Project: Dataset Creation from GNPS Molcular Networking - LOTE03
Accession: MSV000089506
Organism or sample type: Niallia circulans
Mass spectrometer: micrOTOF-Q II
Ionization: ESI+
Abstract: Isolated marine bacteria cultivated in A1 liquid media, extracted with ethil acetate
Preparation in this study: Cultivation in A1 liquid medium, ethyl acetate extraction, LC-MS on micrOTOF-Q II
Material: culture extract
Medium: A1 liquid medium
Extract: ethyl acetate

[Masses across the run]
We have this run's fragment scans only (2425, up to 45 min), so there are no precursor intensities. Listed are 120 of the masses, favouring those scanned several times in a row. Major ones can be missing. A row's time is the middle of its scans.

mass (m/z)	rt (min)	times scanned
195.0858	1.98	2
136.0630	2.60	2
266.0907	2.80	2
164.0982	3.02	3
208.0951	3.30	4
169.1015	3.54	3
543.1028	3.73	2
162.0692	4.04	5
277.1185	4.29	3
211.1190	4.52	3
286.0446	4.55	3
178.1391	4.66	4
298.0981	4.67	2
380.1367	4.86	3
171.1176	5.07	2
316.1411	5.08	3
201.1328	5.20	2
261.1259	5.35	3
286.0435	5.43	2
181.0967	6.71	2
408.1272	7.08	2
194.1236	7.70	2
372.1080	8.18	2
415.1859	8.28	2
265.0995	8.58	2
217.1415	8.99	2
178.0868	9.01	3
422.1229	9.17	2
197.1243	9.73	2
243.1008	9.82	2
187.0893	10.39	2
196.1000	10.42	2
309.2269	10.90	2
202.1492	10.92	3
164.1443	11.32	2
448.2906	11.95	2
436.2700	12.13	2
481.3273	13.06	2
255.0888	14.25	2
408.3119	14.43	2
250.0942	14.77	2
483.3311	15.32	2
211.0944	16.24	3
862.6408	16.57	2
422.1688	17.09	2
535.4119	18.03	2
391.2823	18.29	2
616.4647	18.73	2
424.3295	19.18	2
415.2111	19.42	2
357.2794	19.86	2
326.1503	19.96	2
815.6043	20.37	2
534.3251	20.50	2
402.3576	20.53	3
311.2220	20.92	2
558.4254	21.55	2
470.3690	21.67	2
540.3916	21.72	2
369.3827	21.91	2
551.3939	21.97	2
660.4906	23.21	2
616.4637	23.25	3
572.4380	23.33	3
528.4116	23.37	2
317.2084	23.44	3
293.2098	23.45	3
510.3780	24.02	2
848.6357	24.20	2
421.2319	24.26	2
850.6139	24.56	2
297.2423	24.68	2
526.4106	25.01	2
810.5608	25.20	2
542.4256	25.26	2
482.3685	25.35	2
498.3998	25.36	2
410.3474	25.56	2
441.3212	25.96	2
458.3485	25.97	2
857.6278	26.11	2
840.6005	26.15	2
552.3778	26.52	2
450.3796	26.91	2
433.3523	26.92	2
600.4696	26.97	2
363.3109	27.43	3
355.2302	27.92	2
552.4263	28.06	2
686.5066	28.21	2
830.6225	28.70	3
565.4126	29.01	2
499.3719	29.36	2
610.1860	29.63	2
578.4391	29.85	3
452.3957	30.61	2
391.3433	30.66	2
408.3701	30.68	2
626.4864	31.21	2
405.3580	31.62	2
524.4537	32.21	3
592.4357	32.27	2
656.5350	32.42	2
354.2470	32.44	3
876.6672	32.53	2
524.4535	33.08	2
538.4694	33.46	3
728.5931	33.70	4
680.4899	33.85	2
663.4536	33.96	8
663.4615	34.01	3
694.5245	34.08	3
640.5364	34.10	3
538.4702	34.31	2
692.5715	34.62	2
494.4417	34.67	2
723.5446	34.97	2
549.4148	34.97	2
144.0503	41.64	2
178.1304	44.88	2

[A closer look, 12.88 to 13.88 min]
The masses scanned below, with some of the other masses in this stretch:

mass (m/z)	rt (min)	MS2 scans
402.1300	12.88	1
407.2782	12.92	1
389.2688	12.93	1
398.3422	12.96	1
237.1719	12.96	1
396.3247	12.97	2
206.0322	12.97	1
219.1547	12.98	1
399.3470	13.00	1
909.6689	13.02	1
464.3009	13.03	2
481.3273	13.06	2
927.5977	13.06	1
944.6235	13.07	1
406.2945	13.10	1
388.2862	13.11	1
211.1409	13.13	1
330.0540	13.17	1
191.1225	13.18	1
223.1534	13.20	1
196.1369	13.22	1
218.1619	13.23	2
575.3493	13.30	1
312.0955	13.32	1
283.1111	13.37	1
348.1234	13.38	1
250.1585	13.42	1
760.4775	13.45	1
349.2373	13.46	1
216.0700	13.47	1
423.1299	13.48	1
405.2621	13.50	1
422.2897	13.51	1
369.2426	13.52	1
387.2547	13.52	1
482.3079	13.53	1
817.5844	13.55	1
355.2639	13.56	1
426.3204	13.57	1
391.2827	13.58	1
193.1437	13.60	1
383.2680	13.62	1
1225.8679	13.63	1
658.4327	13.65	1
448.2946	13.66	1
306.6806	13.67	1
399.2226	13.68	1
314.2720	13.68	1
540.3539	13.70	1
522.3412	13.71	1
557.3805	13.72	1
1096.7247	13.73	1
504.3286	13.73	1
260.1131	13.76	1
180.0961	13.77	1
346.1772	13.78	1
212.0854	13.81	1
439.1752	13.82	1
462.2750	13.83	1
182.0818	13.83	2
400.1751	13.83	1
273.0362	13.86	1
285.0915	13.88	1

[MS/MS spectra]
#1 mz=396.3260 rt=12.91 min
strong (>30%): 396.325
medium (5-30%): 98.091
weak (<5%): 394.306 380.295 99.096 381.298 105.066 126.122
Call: Ion formula probably C27H42NO+. This scan alone may not settle the call.

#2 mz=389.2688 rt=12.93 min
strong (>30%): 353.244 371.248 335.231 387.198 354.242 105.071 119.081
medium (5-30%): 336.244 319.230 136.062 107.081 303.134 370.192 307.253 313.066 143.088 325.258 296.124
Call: Ion formula probably C24H37O4+. Some main peaks are unassigned, so the spectrum may be mixed.

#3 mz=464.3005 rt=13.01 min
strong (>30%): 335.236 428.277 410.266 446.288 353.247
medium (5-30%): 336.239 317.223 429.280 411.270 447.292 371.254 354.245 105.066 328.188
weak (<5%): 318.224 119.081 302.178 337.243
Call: Likely formula C26H41NO6 ([M+H]+, ion C26H42NO6+). (p = 0.92). Class: Steroids and steroid derivatives.
Structure candidates for C26H41NO6 [M+H]+, most likely first: 7-oxo-glycodeoxycholate, CC(CCC(=O)NCC(=O)O)C1CCC2C3C(=O)CC4CC(O)CCC4(C)C3CC(O)C12C: 17% | none of these: 83%
Peak formulas, by exact mass: 335.236 C24H31O+ | 353.247 C24H33O2+ | 354.245 C23H32NO2+ | 446.288 C26H40NO5+ (loss of H2O)

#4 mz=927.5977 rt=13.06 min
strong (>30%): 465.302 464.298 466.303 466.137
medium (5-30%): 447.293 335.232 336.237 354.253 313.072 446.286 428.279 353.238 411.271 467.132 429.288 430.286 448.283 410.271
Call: Elutes with scan 3, and the two masses fit one molecule, C26H41NO6, as [M+H]+ there and [2M+H]+ here. That would make the ion C52H83N2O12+.
Peak formulas, by exact mass: 313.072 C17H13O6+ | 335.232 C19H31N2O3+ | 336.237 C16H34NO6+ | 410.271 C26H36NO3+ | 428.279 C26H38NO4+ | 446.286 C33H36N+ | 448.283 C29H38NO3+ | 465.302 C30H41O4+ | 466.137 C21H24NO11+

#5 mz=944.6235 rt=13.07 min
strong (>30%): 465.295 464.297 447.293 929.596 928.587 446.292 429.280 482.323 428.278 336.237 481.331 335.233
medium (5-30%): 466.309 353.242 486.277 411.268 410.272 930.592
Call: Elutes with scan 3, and the two masses fit one molecule, C26H41NO6, as [M+H]+ there and [2M+NH4]+ here. The ion is then C52H86N3O12+.
Peak formulas, by exact mass: 335.233 C19H31N2O3+ | 336.237 C16H34NO6+ | 353.242 C19H33N2O4+ | 446.292 C26H40NO5+ | 465.295 C25H41N2O6+ | 482.323 C25H44N3O6+ | 928.587 C51H82N3O12+ (loss of CH4)

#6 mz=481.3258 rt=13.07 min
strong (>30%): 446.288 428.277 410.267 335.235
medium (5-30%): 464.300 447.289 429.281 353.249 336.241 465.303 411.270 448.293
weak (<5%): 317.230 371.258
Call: Comes out with scan 3, and together they fit one molecule, C26H41NO6, as [M+H]+ there and [M+NH4]+ here. That would make the ion C26H45N2O6+.
Structure candidates for C26H41NO6 [M+NH4]+, most likely first: 7-oxo-glycodeoxycholate, CC(CCC(=O)NCC(=O)O)C1CCC2C3C(=O)CC4CC(O)CCC4(C)C3CC(O)C12C: 16% | none of these: 84%
Peak formulas, by exact mass: 353.249 C24H33O2+ | 428.277 C26H38NO4+ (loss of 2 H2O + NH3) | 446.288 C26H40NO5+ (loss of H2O + NH3) | 464.300 C26H42NO6+ (loss of NH3)

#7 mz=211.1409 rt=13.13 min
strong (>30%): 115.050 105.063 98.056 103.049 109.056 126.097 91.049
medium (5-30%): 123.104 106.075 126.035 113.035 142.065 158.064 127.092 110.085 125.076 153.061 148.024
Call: Fragments with one fitting formula: 103.049 C3H7N2O2+.

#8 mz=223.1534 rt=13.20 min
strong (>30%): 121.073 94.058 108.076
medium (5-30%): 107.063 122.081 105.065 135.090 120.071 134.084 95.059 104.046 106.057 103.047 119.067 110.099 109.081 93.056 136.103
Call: Not annotated.

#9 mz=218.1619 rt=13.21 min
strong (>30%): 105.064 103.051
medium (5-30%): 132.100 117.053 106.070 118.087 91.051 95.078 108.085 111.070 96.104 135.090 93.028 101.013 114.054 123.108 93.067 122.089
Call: No confident match or formula.

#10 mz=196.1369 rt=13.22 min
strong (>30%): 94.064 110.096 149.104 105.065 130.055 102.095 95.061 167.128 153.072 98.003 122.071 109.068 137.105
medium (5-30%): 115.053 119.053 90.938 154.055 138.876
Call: Unassigned.

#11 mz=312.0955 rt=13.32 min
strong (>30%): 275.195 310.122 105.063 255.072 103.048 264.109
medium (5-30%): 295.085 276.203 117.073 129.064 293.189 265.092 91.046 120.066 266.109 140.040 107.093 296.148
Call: Fragments with one fitting formula: 120.066 C4H10NO3+.

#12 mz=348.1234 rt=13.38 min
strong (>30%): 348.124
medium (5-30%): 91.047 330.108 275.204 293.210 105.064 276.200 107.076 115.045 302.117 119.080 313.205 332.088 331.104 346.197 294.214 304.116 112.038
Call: Mass differences fit CH2O2 to 302.117.

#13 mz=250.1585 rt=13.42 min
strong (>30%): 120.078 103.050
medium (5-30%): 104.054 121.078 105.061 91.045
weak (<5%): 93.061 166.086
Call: Tentative formulas, best first: C10H24N3O2S+, score 0.15.

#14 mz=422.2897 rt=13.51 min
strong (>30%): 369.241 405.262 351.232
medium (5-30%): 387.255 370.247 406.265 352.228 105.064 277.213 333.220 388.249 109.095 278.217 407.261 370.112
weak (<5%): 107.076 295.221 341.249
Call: Likely formula C24H36O5 ([M+NH4]+, ion C24H40NO5+). (p = 0.93). Class: Steroids and steroid derivatives.
Peak formulas, by exact mass: 333.220 C24H29O+ | 341.249 C23H33O2+ | 351.232 C24H31O2+ | 352.228 C23H30NO2+ | 369.241 C24H33O3+ (loss of 2 H2O + NH3) | 387.255 C24H35O4+ (loss of H2O + NH3) | 388.249 C23H34NO4+ | 405.262 C24H37O5+ (loss of NH3)

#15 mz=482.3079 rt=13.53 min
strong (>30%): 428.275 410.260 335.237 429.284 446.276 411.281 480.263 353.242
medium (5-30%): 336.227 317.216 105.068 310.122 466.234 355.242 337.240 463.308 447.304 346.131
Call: Mass differences fit 3 H2O to 428.275. Tentative formulas, best first: C23H49NO5PS+, score 0.14.

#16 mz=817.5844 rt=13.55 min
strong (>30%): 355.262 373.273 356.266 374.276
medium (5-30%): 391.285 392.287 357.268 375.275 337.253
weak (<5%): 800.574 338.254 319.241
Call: Composition C48H81O10+; not identified further. (p = 1.00). Class: Steroids and steroid derivatives.
Peak formulas, by exact mass: 337.253 C24H33O+ | 355.262 C24H35O2+ | 373.273 C24H37O3+ | 391.285 C24H39O4+

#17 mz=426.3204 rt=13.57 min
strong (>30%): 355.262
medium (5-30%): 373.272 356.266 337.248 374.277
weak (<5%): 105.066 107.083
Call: [M+NH4]+ of C24H40O5; probably cholic acid, CC(CCC(=O)O)C1CCC2C3C(O)CC4CC(O)CCC4(C)C3CC(O)C12C or a near isomer. (p = 0.84). Class: Steroids and steroid derivatives. This scan alone may not settle the call.
Structure candidates for C24H40O5 [M+NH4]+, most likely first: cholic acid, CC(CCC(=O)O)C1CCC2C3C(O)CC4CC(O)CCC4(C)C3CC(O)C12C: 37% | Muricholic acid, CC(CCC(=O)O)C1CCC2C3C(O)C(O)C4CC(O)CCC4(C)C3CCC12C: 8% | CC(CCC(=O)O)C1C(O)CC2C3C(O)CC4CCCCC4(C)C3CC(O)C21C: 5% | CC(CCC(=O)O)C1CC(O)C2C3CCC4CC(O)CCC4(C)C3C(O)CC12C: 4% | 1,3,12-Trihydroxycholan-24-oic acid, CC(CCC(=O)O)C1CCC2C3CCC4CC(O)CC(O)C4(C)C3CC(O)C12C: 3% | none of these: 43%
Peak formulas, by exact mass: 355.262 C24H35O2+ | 373.272 C24H37O3+ (loss of 2 H2O + NH3)

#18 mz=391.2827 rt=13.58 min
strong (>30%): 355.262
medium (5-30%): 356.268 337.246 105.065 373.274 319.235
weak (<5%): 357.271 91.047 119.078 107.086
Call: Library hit: 3a,7k-chenodeoxy-cholic-acid; C24H38O4; [M+H]+; C1C(=O)C2C(CCC3(C)C(C(C)CCC(=O)O)CCC23)C2(C)CCC(O)CC12. Belongs to Lipids and lipid-like molecules / Steroids and steroid derivatives.
Peak formulas, by exact mass: 355.262 C24H35O2+ (loss of 2 H2O) | 373.274 C24H37O3+ (loss of H2O)

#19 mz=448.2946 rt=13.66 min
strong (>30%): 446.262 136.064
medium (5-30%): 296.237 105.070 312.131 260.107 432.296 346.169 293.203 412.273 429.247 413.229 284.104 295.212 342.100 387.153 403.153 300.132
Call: Mass differences fit 2 H2O to 412.273. Fragments with one fitting formula: 105.070 C8H9+.

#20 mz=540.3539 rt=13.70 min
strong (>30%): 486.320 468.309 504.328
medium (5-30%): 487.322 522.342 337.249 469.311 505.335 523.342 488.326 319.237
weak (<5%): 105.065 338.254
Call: Likely formula C29H49NO8 ([M+H]+, ion C29H50NO8+). (p = 0.86). Class: Steroids and steroid derivatives.
Structure candidates for C29H49NO8 [M+H]+, most likely first: CC(CCC(=O)NCC(=O)OCC(O)CO)C1CCC2C3C(O)CC4CC(O)CCC4(C)C3CC(O)C12C (in silico): 21% | none of these: 79%
Peak formulas, by exact mass: 486.320 C29H44NO5+ (loss of 3 H2O) | 522.342 C29H48NO7+ (loss of H2O)

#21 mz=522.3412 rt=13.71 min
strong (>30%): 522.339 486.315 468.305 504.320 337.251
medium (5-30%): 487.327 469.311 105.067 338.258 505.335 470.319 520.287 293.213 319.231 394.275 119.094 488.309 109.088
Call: Elutes with scan 20, and the two masses fit one molecule, C29H49NO8, as [M+H]+ there and [M+H-H2O]+ here. That would make the ion C29H48NO7+.

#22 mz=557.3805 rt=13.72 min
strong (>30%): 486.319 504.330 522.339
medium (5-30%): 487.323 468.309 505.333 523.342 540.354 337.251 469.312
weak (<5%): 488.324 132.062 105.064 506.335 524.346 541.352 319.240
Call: Comes out with scan 20, and the two masses fit one molecule, C29H49NO8, as [M+H]+ there and [M+NH4]+ here. The ion is then C29H53N2O8+.
Structure candidates for C29H49NO8 [M+NH4]+, most likely first: CC(CCC(=O)NCC(=O)OCC(O)CO)C1CCC2C3C(O)CC4CC(O)CCC4(C)C3CC(O)C12C (in silico): 21% | none of these: 79%
Peak formulas, by exact mass: 337.251 C19H33N2O3+ | 504.330 C29H46NO6+ (loss of 2 H2O + NH3) | 522.339 C29H48NO7+ (loss of H2O + NH3) | 540.354 C29H50NO8+ (loss of NH3)

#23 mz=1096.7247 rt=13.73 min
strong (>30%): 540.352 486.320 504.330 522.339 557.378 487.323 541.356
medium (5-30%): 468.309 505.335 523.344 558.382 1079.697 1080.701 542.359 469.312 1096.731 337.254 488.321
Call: Elutes with scan 20, and together they fit one molecule, C29H49NO8, as [M+H]+ there and [2M+NH4]+ here. So this ion is probably C58H102N3O16+.

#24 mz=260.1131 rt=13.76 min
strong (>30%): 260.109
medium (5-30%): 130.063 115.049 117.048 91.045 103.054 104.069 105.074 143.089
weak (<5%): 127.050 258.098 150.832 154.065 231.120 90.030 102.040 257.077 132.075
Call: Fragments with one fitting formula: 127.050 C5H7N2O2+, 115.049 C4H7N2O2+.

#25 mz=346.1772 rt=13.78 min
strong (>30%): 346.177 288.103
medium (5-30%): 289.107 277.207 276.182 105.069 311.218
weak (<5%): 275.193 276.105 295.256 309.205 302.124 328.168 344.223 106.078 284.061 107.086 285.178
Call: Fragments with one fitting formula: 107.086 C8H11+.

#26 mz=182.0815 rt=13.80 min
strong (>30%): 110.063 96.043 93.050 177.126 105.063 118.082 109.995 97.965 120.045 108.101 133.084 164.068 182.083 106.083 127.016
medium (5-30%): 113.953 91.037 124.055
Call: Likely formula C9H11NO3 ([M+H]+, ion C9H12NO3+). Some main peaks are unassigned, so the spectrum may be mixed.

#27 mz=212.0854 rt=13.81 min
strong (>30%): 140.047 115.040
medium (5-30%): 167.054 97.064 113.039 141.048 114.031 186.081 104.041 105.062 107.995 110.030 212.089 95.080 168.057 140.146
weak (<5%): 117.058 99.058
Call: No annotation.

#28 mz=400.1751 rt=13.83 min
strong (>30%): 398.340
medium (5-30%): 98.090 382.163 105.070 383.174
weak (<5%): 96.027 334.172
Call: Mass differences fit H2O to 382.163. Fragments with one fitting formula: 105.070 C8H9+.

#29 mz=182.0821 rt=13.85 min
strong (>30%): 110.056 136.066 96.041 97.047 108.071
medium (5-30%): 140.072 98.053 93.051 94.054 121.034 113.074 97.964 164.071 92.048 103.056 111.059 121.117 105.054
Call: Ion formula probably C9H12NO3+. This scan alone may not settle the call. Some main peaks are unassigned, so the spectrum may be mixed.

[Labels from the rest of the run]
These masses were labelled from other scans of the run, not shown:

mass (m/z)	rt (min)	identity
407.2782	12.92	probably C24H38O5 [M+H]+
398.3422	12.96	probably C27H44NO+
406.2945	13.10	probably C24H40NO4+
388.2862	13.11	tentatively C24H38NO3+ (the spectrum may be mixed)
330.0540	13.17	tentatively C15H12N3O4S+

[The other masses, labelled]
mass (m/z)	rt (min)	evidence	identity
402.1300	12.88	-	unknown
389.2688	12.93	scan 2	tentatively C24H37O4+ (the spectrum may be mixed)
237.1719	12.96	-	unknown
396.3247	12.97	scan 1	tentatively C27H42NO+
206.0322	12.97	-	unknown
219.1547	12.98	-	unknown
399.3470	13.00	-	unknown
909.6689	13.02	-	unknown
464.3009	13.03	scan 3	probably C26H41NO6 [M+H]+
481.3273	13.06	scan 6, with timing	probably [M+NH4]+ of the molecule that gives 464.3009 (C26H41NO6)
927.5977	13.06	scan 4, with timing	probably [2M+H]+ of the molecule that gives 464.3009 (C26H41NO6)
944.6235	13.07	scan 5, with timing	probably [2M+NH4]+ of the molecule that gives 464.3009 (C26H41NO6)
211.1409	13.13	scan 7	unknown
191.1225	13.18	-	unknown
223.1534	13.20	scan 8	unknown
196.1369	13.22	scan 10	unknown
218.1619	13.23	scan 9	unknown
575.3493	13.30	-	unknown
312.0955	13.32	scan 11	unknown
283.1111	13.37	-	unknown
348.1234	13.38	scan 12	unknown
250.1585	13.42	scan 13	unknown
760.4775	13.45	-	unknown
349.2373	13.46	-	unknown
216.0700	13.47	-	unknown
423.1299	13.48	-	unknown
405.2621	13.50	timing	probably [M+H]+ of the molecule that gives 422.2897 (C24H36O5)
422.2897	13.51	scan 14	probably C24H36O5 [M+NH4]+
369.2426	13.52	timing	probably [M+H-2H2O]+ of the molecule that gives 422.2897 (C24H36O5)
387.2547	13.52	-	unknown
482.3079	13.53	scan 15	unknown
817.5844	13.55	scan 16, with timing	probably [2M+H]+ of the molecule that gives 426.3204 (likely cholic acid or an isomer)
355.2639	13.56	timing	probably [M+H-2H2O]+ of the molecule that gives 391.2827 (putatively 3a,7k-chenodeoxy-cholic-acid)
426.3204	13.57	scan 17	likely cholic acid or an isomer, C24H40O5 [M+NH4]+
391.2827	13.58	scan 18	putatively 3a,7k-chenodeoxy-cholic-acid, C24H38O4 [M+H]+
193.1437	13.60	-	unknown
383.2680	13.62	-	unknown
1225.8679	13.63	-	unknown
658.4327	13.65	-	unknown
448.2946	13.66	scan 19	unknown
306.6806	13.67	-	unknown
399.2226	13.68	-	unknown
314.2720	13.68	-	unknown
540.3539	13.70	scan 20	probably C29H49NO8 [M+H]+
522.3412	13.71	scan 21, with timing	probably [M+H-H2O]+ of the molecule that gives 540.3539 (C29H49NO8)
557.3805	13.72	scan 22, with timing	probably [M+NH4]+ of the molecule that gives 540.3539 (C29H49NO8)
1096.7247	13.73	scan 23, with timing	probably [2M+NH4]+ of the molecule that gives 540.3539 (C29H49NO8)
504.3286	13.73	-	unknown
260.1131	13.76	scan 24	unknown
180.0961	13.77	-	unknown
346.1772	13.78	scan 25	unknown
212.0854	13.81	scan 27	unknown
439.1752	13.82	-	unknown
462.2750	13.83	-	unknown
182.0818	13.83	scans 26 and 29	probably C9H11NO3 [M+H]+ (the spectrum may be mixed)
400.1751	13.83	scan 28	unknown
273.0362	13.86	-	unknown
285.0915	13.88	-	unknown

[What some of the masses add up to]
- At 13.03 min, 4 masses probably come from one molecule, C26H41NO6: 464.3009 [M+H]+, 481.3273 [M+NH4]+, 927.5977 [2M+H]+ and 944.6235 [2M+NH4]+.
- At 13.51 min, 3 masses probably come from one molecule, C24H36O5: 422.2897 [M+NH4]+, 405.2621 [M+H]+ and 369.2426 [M+H-2H2O]+.
- At 13.57 min, 2 masses probably come from one molecule, likely cholic acid or an isomer (C24H40O5): 426.3204 [M+NH4]+ and 817.5844 [2M+H]+.
- At 13.58 min, 2 masses probably come from one molecule, putatively 3a,7k-chenodeoxy-cholic-acid (C24H38O4): 391.2827 [M+H]+ and 355.2639 [M+H-2H2O]+.
- At 13.70 min, 4 masses probably come from one molecule, C29H49NO8: 540.3539 [M+H]+, 557.3805 [M+NH4]+, 522.3412 [M+H-H2O]+ and 1096.7247 [2M+NH4]+.